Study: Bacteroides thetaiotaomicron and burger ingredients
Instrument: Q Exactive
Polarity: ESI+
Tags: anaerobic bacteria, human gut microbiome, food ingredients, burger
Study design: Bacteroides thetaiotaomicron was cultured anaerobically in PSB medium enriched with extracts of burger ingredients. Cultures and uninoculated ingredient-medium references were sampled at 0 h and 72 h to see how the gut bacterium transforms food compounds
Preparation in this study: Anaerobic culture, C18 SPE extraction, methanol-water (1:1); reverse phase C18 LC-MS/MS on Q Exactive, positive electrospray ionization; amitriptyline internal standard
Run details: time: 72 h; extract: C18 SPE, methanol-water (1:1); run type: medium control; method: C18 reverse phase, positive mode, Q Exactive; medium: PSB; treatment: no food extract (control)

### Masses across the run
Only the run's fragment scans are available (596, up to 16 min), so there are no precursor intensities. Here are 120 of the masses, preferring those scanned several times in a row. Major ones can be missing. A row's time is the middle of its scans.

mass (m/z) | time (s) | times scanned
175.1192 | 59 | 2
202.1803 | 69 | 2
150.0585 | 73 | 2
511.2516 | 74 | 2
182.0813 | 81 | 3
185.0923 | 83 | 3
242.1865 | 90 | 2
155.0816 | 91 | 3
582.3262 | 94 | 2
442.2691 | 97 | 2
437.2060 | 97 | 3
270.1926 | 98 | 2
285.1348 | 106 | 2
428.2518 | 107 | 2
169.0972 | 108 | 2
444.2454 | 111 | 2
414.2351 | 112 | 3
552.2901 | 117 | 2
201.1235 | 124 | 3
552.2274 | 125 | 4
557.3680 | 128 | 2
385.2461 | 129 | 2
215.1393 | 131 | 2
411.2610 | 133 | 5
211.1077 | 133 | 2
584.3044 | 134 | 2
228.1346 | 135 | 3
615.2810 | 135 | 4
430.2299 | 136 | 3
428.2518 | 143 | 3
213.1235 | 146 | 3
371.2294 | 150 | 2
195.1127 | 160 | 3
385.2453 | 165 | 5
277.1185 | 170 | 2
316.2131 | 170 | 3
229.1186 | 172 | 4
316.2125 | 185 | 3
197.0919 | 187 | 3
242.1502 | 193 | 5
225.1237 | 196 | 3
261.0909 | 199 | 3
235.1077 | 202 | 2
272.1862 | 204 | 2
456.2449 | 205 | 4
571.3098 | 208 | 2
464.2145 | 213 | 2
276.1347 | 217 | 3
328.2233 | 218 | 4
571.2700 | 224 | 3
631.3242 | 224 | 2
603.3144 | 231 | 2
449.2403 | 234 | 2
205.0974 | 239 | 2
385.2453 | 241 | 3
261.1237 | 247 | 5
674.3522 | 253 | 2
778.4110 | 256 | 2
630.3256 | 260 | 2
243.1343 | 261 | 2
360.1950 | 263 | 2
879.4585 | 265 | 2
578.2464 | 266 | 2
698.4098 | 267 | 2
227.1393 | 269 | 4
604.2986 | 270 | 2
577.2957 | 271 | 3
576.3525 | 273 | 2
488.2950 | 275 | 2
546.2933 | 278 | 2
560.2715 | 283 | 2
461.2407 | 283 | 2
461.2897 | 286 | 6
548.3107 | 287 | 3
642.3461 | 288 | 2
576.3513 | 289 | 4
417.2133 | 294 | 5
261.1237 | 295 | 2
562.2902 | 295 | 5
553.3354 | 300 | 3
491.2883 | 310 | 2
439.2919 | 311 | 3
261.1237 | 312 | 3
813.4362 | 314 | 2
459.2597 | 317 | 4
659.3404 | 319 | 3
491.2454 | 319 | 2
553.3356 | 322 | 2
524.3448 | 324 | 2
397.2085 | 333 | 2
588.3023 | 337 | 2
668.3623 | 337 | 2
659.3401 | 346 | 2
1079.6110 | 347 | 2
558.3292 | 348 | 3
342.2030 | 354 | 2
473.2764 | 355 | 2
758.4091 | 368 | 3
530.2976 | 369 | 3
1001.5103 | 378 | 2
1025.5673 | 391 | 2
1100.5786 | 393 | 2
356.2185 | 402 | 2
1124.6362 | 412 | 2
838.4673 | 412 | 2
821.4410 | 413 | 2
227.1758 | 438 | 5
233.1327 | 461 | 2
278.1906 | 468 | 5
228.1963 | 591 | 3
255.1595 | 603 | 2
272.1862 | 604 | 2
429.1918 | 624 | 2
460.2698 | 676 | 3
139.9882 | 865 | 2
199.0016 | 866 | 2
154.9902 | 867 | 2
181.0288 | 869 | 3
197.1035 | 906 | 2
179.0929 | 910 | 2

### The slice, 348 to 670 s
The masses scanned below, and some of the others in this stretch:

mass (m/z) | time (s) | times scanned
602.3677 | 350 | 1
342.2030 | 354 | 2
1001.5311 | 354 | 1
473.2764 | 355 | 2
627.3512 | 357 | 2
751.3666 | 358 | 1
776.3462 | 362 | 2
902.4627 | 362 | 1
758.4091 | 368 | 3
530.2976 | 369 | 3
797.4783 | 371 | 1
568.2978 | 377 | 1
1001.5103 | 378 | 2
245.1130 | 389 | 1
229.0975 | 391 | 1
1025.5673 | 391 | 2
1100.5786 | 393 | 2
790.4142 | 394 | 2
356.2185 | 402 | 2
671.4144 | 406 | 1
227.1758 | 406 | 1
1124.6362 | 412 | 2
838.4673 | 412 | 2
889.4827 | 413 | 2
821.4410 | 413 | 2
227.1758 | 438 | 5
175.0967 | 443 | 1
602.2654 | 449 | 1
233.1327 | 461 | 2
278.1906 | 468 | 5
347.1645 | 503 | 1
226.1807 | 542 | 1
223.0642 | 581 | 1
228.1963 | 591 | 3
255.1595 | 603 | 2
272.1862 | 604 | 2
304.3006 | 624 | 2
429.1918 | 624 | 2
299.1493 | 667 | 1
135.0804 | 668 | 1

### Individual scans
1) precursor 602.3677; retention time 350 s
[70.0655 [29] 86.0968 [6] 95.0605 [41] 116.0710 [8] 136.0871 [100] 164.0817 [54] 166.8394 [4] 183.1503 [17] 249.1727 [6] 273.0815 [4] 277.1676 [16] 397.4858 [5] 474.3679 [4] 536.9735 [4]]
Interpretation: Fragments with one fitting formula: 136.0871 C7H10N3+, 116.0710 C5H10NO2+, 95.0605 C5H7N2+, 86.0968 C5H12N+, 70.0655 C4H8N+. Possible markers: 70.0655 (proline immonium). No confident formula. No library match.

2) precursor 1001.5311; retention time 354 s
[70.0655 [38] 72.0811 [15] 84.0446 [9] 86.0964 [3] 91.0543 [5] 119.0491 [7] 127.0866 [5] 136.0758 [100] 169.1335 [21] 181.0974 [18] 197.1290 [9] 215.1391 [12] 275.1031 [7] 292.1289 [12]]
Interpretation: Likely CC(C)CC(NC(=O)C(NC(=O)C1CCCN1C(=O)C(CCC(=O)O)NC(=O)C(CCC(N)=O)NC(=O)C(N)Cc1ccc(O)cc1)C(C)C)C(=O)NCC(=O)N1CCCC1C(=O)NC(C(=O)O)C(C)C or a close isomer (C47H72N10O14, [M+H]+). Class: Carboxylic acids and derivatives.
Peak assignments: 292.1289 C14H18N3O4+ | 275.1031 C14H15N2O4+ | 215.1391 C10H19N2O3+ | 197.1290 C10H17N2O2+ | 181.0974 C9H13N2O2+ | 169.1335 C9H17N2O+ | 136.0758 C8H10NO+ | 127.0866 C6H11N2O+ | 119.0491 C8H7O+ | 91.0543 C7H7+ | 84.0446 C4H6NO+ | 72.0811 C4H10N+ | 70.0655 C4H8N+

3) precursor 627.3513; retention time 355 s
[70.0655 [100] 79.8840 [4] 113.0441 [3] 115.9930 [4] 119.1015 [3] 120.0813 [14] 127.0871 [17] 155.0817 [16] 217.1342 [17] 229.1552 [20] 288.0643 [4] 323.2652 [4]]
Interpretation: Tentatively Isoleucine, L-prolyl-phenylalanyl-prolylglycyl-prolyl-, CCC(C)C(NC(=O)C1CCCN1C(=O)CNC(=O)C1CCCN1C(=O)C(Cc1ccccc1)NC(=O)C1CCCN1)C(=O)O or a related isomer (C32H46N6O7, [M+H]+). Class: Polypeptides. A better scan would help confirm this.
Peak assignments: 323.2652 C14H35N4O4+ | 229.1552 C11H21N2O3+ | 217.1342 C13H17N2O+ | 155.0817 C7H11N2O2+ | 127.0871 C6H11N2O+ | 120.0813 C8H10N+ | 70.0655 C4H8N+

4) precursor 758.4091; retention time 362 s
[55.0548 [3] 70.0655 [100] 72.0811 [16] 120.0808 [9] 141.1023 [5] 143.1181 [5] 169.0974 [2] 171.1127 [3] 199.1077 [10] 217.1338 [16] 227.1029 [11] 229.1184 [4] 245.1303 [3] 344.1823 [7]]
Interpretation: Tentative composition C37H56N7O10+. Class: Carboxylic acids and derivatives.
Peak assignments: 229.1184 C10H17N2O4+ | 227.1029 C10H15N2O4+ | 217.1338 C13H17N2O+ | 199.1077 C9H15N2O3+ | 143.1181 C7H15N2O+ | 141.1023 C7H13N2O+ | 120.0808 C8H10N+ | 72.0811 C4H10N+ | 70.0655 C4H8N+

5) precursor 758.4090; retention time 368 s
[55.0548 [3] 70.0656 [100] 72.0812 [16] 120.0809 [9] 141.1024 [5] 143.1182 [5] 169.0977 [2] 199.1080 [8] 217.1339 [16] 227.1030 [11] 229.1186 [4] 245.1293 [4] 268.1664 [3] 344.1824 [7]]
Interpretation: Tentative composition C37H56N7O10+.
Peak assignments: 245.1293 C14H17N2O2+ | 227.1030 C10H15N2O4+ | 217.1339 C13H17N2O+ | 199.1080 C9H15N2O3+ | 143.1182 C7H15N2O+ | 141.1024 C7H13N2O+ | 120.0809 C8H10N+ | 72.0812 C4H10N+ | 70.0656 C4H8N+

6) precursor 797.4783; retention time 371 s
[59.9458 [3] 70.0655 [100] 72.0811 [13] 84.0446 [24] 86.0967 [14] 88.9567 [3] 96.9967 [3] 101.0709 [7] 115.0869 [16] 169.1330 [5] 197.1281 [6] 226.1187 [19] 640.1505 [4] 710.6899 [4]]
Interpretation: Ion C37H65N8O11+, likely [M+H]+ of C37H64N8O11; structure open.
Peak assignments: 226.1187 C10H16N3O3+ | 197.1281 C10H17N2O2+ | 169.1330 C9H17N2O+ | 115.0869 C5H11N2O+ | 101.0709 C4H9N2O+ | 86.0967 C5H12N+ | 84.0446 C4H6NO+ | 72.0811 C4H10N+ | 70.0655 C4H8N+

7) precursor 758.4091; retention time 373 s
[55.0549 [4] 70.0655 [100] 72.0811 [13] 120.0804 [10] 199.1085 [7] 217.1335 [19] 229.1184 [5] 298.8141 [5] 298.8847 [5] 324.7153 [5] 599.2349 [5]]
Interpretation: Ion C37H56N7O10+, likely [M+H]+ of C37H55N7O10; structure open. Class: Carboxylic acids and derivatives.
Peak assignments: 599.2349 C29H35N4O10+ (C8H21N3 lost) | 229.1184 C10H17N2O4+ | 217.1335 C13H17N2O+ | 199.1085 C9H15N2O3+ | 120.0804 C8H10N+ | 72.0811 C4H10N+ | 70.0655 C4H8N+ | 55.0549 C4H7+
Chance of each structure for C37H55N7O10 [M+H]+: 0.17 CC(NC(=O)C(N)C(C)C)C(=O)N1CCCC1C(=O)NC(Cc1ccccc1)C(=O)N1CCCC1C(=O)NC(CCC(=O)O)C(=O)NC(C(=O)O)C(C)C (in silico) | 0.83 none of these

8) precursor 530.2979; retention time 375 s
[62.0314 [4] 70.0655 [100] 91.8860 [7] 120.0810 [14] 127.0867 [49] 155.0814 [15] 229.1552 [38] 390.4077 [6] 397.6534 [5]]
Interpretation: Ion C27H40N5O6+, likely [M+H]+ of C27H39N5O6; structure open.
Peak assignments: 229.1552 C11H21N2O3+ | 155.0814 C7H11N2O2+ | 127.0867 C6H11N2O+ | 120.0810 C8H10N+ | 70.0655 C4H8N+
Chance of each structure for C27H39N5O6 [M+H]+: 0.26 CC(C)CC(NC(=O)C1CCCN1C(=O)C(Cc1ccccc1)NC(=O)C1CCCN1C(=O)CN)C(=O)O | 0.21 CCC(C)C(NC(=O)C1CCCN1C(=O)C(Cc1ccccc1)NC(=O)C1CCCN1C(=O)CN)C(=O)O | 0.53 none of these

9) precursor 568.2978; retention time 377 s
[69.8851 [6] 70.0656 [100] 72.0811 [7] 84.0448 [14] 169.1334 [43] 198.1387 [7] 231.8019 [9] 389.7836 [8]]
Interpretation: Ion C26H42N5O9+, likely [M+H]+ of C26H41N5O9; structure open. Class: Polypeptides. A better scan would help confirm this.
Peak assignments: 169.1334 C9H17N2O+ | 84.0448 C4H6NO+ | 72.0811 C4H10N+ | 70.0656 C4H8N+
Chance of each structure for C26H41N5O9 [M+H]+: 0.10 CC(C)CC(NC(=O)C(NC(=O)C1CCCN1C(=O)C(CCC(=O)O)NC(=O)C1CCC(=O)N1)C(C)C)C(=O)O (in silico) | 0.90 none of these

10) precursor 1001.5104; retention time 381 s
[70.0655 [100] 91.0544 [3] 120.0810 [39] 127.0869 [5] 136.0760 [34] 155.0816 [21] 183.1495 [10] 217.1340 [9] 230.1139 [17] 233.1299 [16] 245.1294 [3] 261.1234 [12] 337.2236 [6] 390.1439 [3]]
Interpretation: Tentatively CCC(C)C(NC(=O)C1CCCN1C(=O)CNC(=O)C1CCCN1C(=O)C(Cc1ccccc1)NC(=O)C1CCCN1C(=O)C(N)Cc1ccc(O)cc1)C(=O)N1CCCC1C(=O)NC(CC(N)=O)C(=O)O or a related isomer (C50H68N10O12, [M+H]+).
Peak assignments: 261.1234 C14H17N2O3+ | 230.1139 C9H16N3O4+ | 217.1340 C13H17N2O+ | 183.1495 C10H19N2O+ | 155.0816 C7H11N2O2+ | 136.0760 C8H10NO+ | 127.0869 C6H11N2O+ | 120.0810 C8H10N+ | 70.0655 C4H8N+
Chance of each structure for C50H68N10O12 [M+H]+: 0.41 CCC(C)C(NC(=O)C1CCCN1C(=O)CNC(=O)C1CCCN1C(=O)C(Cc1ccccc1)NC(=O)C1CCCN1C(=O)C(N)Cc1ccc(O)cc1)C(=O)N1CCCC1C(=O)NC(CC(N)=O)C(=O)O | 0.59 none of these

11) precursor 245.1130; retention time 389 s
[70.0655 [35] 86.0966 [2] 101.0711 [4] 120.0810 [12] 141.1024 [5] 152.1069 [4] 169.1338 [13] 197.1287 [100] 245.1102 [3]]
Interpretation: Candidate ion formulas, none certain: C10H17N2O5+, score 0.72. If right, neutral C10H16N2O5, [M+H]+. If C10H17N2O5+: fragment formulas: 152.1069 C9H14NO+, 141.1024 C7H13N2O+, 120.0810 C8H10N+, 101.0711 C4H9N2O+, 70.0655 C4H8N+. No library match.

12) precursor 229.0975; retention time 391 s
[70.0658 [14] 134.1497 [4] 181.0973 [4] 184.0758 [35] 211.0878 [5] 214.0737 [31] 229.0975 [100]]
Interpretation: Losses from the precursor: H2O to 211.0878, CH3NO to 184.0758. No confident formula. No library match.

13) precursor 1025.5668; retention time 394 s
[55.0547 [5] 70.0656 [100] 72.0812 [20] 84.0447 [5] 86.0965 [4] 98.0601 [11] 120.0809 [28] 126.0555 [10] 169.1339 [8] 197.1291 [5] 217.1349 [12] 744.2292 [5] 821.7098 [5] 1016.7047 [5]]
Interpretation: Ion C50H77N10O13+, likely [M+H]+ of C50H76N10O13; structure open.
Peak assignments: 197.1291 C10H17N2O2+ | 169.1339 C9H17N2O+ | 126.0555 C6H8NO2+ | 120.0809 C8H10N+ | 98.0601 C5H8NO+ | 86.0965 C5H12N+ | 84.0447 C4H6NO+ | 72.0812 C4H10N+ | 70.0656 C4H8N+ | 55.0547 C4H7+

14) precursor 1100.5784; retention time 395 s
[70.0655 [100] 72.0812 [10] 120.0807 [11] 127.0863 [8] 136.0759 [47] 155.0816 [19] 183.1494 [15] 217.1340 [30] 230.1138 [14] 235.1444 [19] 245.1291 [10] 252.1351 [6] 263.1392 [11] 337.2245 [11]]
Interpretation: Tentatively CCC(C)C(NC(=O)C1CCCN1C(=O)CNC(=O)C1CCCN1C(=O)C(Cc1ccccc1)NC(=O)C1CCCN1C(=O)C(Cc1ccc(O)cc1)NC(=O)C(N)C(C)C)C(=O)N1CCCC1C(=O)NC(CC(N)=O)C(=O)O or a related isomer (C55H77N11O13, [M+H]+). Class: Carboxylic acids and derivatives.
Peak assignments: 337.2245 C17H29N4O3+ | 263.1392 C14H19N2O3+ | 252.1351 C12H18N3O3+ | 245.1291 C14H17N2O2+ | 235.1444 C13H19N2O2+ | 230.1138 C9H16N3O4+ | 217.1340 C13H17N2O+ | 183.1494 C10H19N2O+ | 155.0816 C7H11N2O2+ | 136.0759 C8H10NO+ | 127.0863 C6H11N2O+ | 120.0807 C8H10N+ | 72.0812 C4H10N+ | 70.0655 C4H8N+

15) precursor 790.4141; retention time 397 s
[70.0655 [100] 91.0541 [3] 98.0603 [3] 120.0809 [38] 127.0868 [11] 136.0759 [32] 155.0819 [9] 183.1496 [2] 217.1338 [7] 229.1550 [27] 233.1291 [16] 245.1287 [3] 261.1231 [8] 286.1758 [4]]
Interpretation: Tentatively CCC(C)C(NC(=O)C1CCCN1C(=O)CNC(=O)C1CCCN1C(=O)C(Cc1ccccc1)NC(=O)C1CCCN1C(=O)C(N)Cc1ccc(O)cc1)C(=O)O or a related isomer (C41H55N7O9, [M+H]+).
Peak assignments: 261.1231 C14H17N2O3+ | 233.1291 C13H17N2O2+ | 229.1550 C11H21N2O3+ | 217.1338 C13H17N2O+ | 155.0819 C7H11N2O2+ | 136.0759 C8H10NO+ | 127.0868 C6H11N2O+ | 120.0809 C8H10N+ | 70.0655 C4H8N+

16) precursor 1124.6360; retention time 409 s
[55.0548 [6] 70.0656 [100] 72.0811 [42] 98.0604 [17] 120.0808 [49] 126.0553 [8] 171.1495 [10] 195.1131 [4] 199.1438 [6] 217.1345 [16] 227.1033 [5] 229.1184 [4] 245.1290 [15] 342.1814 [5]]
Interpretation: Fragments with one fitting formula: 171.1495 C9H19N2O+, 126.0553 C6H8NO2+, 120.0808 C8H10N+, 98.0604 C5H8NO+, 72.0811 C4H10N+, 70.0656 C4H8N+, 55.0548 C4H7+. Possible markers: 120.0808 (phenylalanine immonium), 70.0656 (proline immonium). No confident formula. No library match.

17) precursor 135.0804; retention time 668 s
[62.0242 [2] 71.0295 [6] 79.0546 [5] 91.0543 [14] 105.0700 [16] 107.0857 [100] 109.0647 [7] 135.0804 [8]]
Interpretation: Ion C9H11O+, likely [M+H]+ of C9H10O; structure open. Class: Benzene and substituted derivatives.
Peak assignments: 135.0804 precursor | 109.0647 C7H9O+ (C2H2 lost) | 107.0857 C8H11+ (CO lost) | 105.0700 C8H9+ (CH2O lost) | 91.0543 C7H7+ (C2H4O lost) | 79.0546 C6H7+ (C3H4O lost)
Chance of each structure for C9H10O [M+H]+: 0.15 3,4-Dimethylbenzaldehyde, Cc1ccc(C=O)cc1C | 0.07 2,4-Dimethylbenzaldehyde, Cc1ccc(C=O)c(C)c1 | 0.04 3,5-Dimethylbenzaldehyde, Cc1cc(C)cc(C=O)c1 | 0.74 none of these

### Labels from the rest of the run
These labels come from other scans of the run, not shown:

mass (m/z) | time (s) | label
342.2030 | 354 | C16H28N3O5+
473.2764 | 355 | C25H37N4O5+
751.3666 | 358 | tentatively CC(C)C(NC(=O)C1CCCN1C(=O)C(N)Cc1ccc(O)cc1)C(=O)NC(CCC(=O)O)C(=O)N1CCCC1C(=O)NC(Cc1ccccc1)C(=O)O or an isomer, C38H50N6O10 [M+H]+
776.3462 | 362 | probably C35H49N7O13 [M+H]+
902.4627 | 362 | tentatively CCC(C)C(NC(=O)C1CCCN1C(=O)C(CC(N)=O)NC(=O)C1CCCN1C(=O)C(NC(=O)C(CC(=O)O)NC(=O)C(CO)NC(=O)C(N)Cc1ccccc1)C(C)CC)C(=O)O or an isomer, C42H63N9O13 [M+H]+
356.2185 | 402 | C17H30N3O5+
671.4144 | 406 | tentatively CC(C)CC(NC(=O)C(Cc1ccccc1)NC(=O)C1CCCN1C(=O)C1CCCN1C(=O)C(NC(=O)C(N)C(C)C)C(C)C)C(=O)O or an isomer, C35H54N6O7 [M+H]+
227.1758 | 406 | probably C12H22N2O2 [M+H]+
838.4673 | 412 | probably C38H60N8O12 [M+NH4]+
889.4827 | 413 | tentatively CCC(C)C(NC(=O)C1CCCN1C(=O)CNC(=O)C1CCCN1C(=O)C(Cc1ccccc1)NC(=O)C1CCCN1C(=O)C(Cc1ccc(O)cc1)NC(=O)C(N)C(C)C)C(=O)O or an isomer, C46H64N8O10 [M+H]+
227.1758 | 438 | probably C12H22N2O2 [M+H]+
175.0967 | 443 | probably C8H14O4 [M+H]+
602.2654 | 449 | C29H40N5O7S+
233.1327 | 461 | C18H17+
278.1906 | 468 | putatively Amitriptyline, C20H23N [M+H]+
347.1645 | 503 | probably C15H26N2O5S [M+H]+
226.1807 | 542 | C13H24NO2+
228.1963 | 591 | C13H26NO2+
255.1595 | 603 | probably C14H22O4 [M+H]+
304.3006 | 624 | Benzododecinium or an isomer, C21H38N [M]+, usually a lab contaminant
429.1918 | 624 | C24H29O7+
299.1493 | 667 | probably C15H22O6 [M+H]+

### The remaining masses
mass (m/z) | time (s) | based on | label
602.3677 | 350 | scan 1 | unassigned
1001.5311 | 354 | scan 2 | likely CC(C)CC(NC(=O)C(NC(=O)C1CCCN1C(=O)C(CCC(=O)O)NC(=O)C(CCC(N)=O)NC(=O)C(N)Cc1ccc(O)cc1)C(C)C)C(=O)NCC(=O)N1CCCC1C(=O)NC(C(=O)O)C(C)C or an isomer, C47H72N10O14 [M+H]+
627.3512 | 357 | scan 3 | tentatively Isoleucine, L-prolyl-phenylalanyl-prolylglycyl-prolyl- or an isomer, C32H46N6O7 [M+H]+
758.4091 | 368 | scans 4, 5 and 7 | probably C37H55N7O10 [M+H]+
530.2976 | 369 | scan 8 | probably C27H39N5O6 [M+H]+
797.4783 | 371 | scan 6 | probably C37H64N8O11 [M+H]+
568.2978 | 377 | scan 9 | probably C26H41N5O9 [M+H]+
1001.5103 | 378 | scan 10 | tentatively CCC(C)C(NC(=O)C1CCCN1C(=O)CNC(=O)C1CCCN1C(=O)C(Cc1ccccc1)NC(=O)C1CCCN1C(=O)C(N)Cc1ccc(O)cc1)C(=O)N1CCCC1C(=O)NC(CC(N)=O)C(=O)O or an isomer, C50H68N10O12 [M+H]+
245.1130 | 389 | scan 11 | unassigned
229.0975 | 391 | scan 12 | unassigned
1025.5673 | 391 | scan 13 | probably C50H76N10O13 [M+H]+
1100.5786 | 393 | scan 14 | tentatively CCC(C)C(NC(=O)C1CCCN1C(=O)CNC(=O)C1CCCN1C(=O)C(Cc1ccccc1)NC(=O)C1CCCN1C(=O)C(Cc1ccc(O)cc1)NC(=O)C(N)C(C)C)C(=O)N1CCCC1C(=O)NC(CC(N)=O)C(=O)O or an isomer, C55H77N11O13 [M+H]+
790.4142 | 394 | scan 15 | tentatively CCC(C)C(NC(=O)C1CCCN1C(=O)CNC(=O)C1CCCN1C(=O)C(Cc1ccccc1)NC(=O)C1CCCN1C(=O)C(N)Cc1ccc(O)cc1)C(=O)O or an isomer, C41H55N7O9 [M+H]+
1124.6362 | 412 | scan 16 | unassigned
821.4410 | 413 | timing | probably [M+H]+ of the molecule that gives 838.4673 (C38H60N8O12)
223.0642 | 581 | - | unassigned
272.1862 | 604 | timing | probably [M+NH4]+ of the molecule that gives 255.1595 (C14H22O4)
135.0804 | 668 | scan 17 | probably C9H10O [M+H]+

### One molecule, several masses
- At 412 s, 2 masses probably come from one molecule, C38H60N8O12: 838.4673 [M+NH4]+ and 821.4410 [M+H]+.
- At 603 s, 2 masses probably come from one molecule, C14H22O4: 255.1595 [M+H]+ and 272.1862 [M+NH4]+.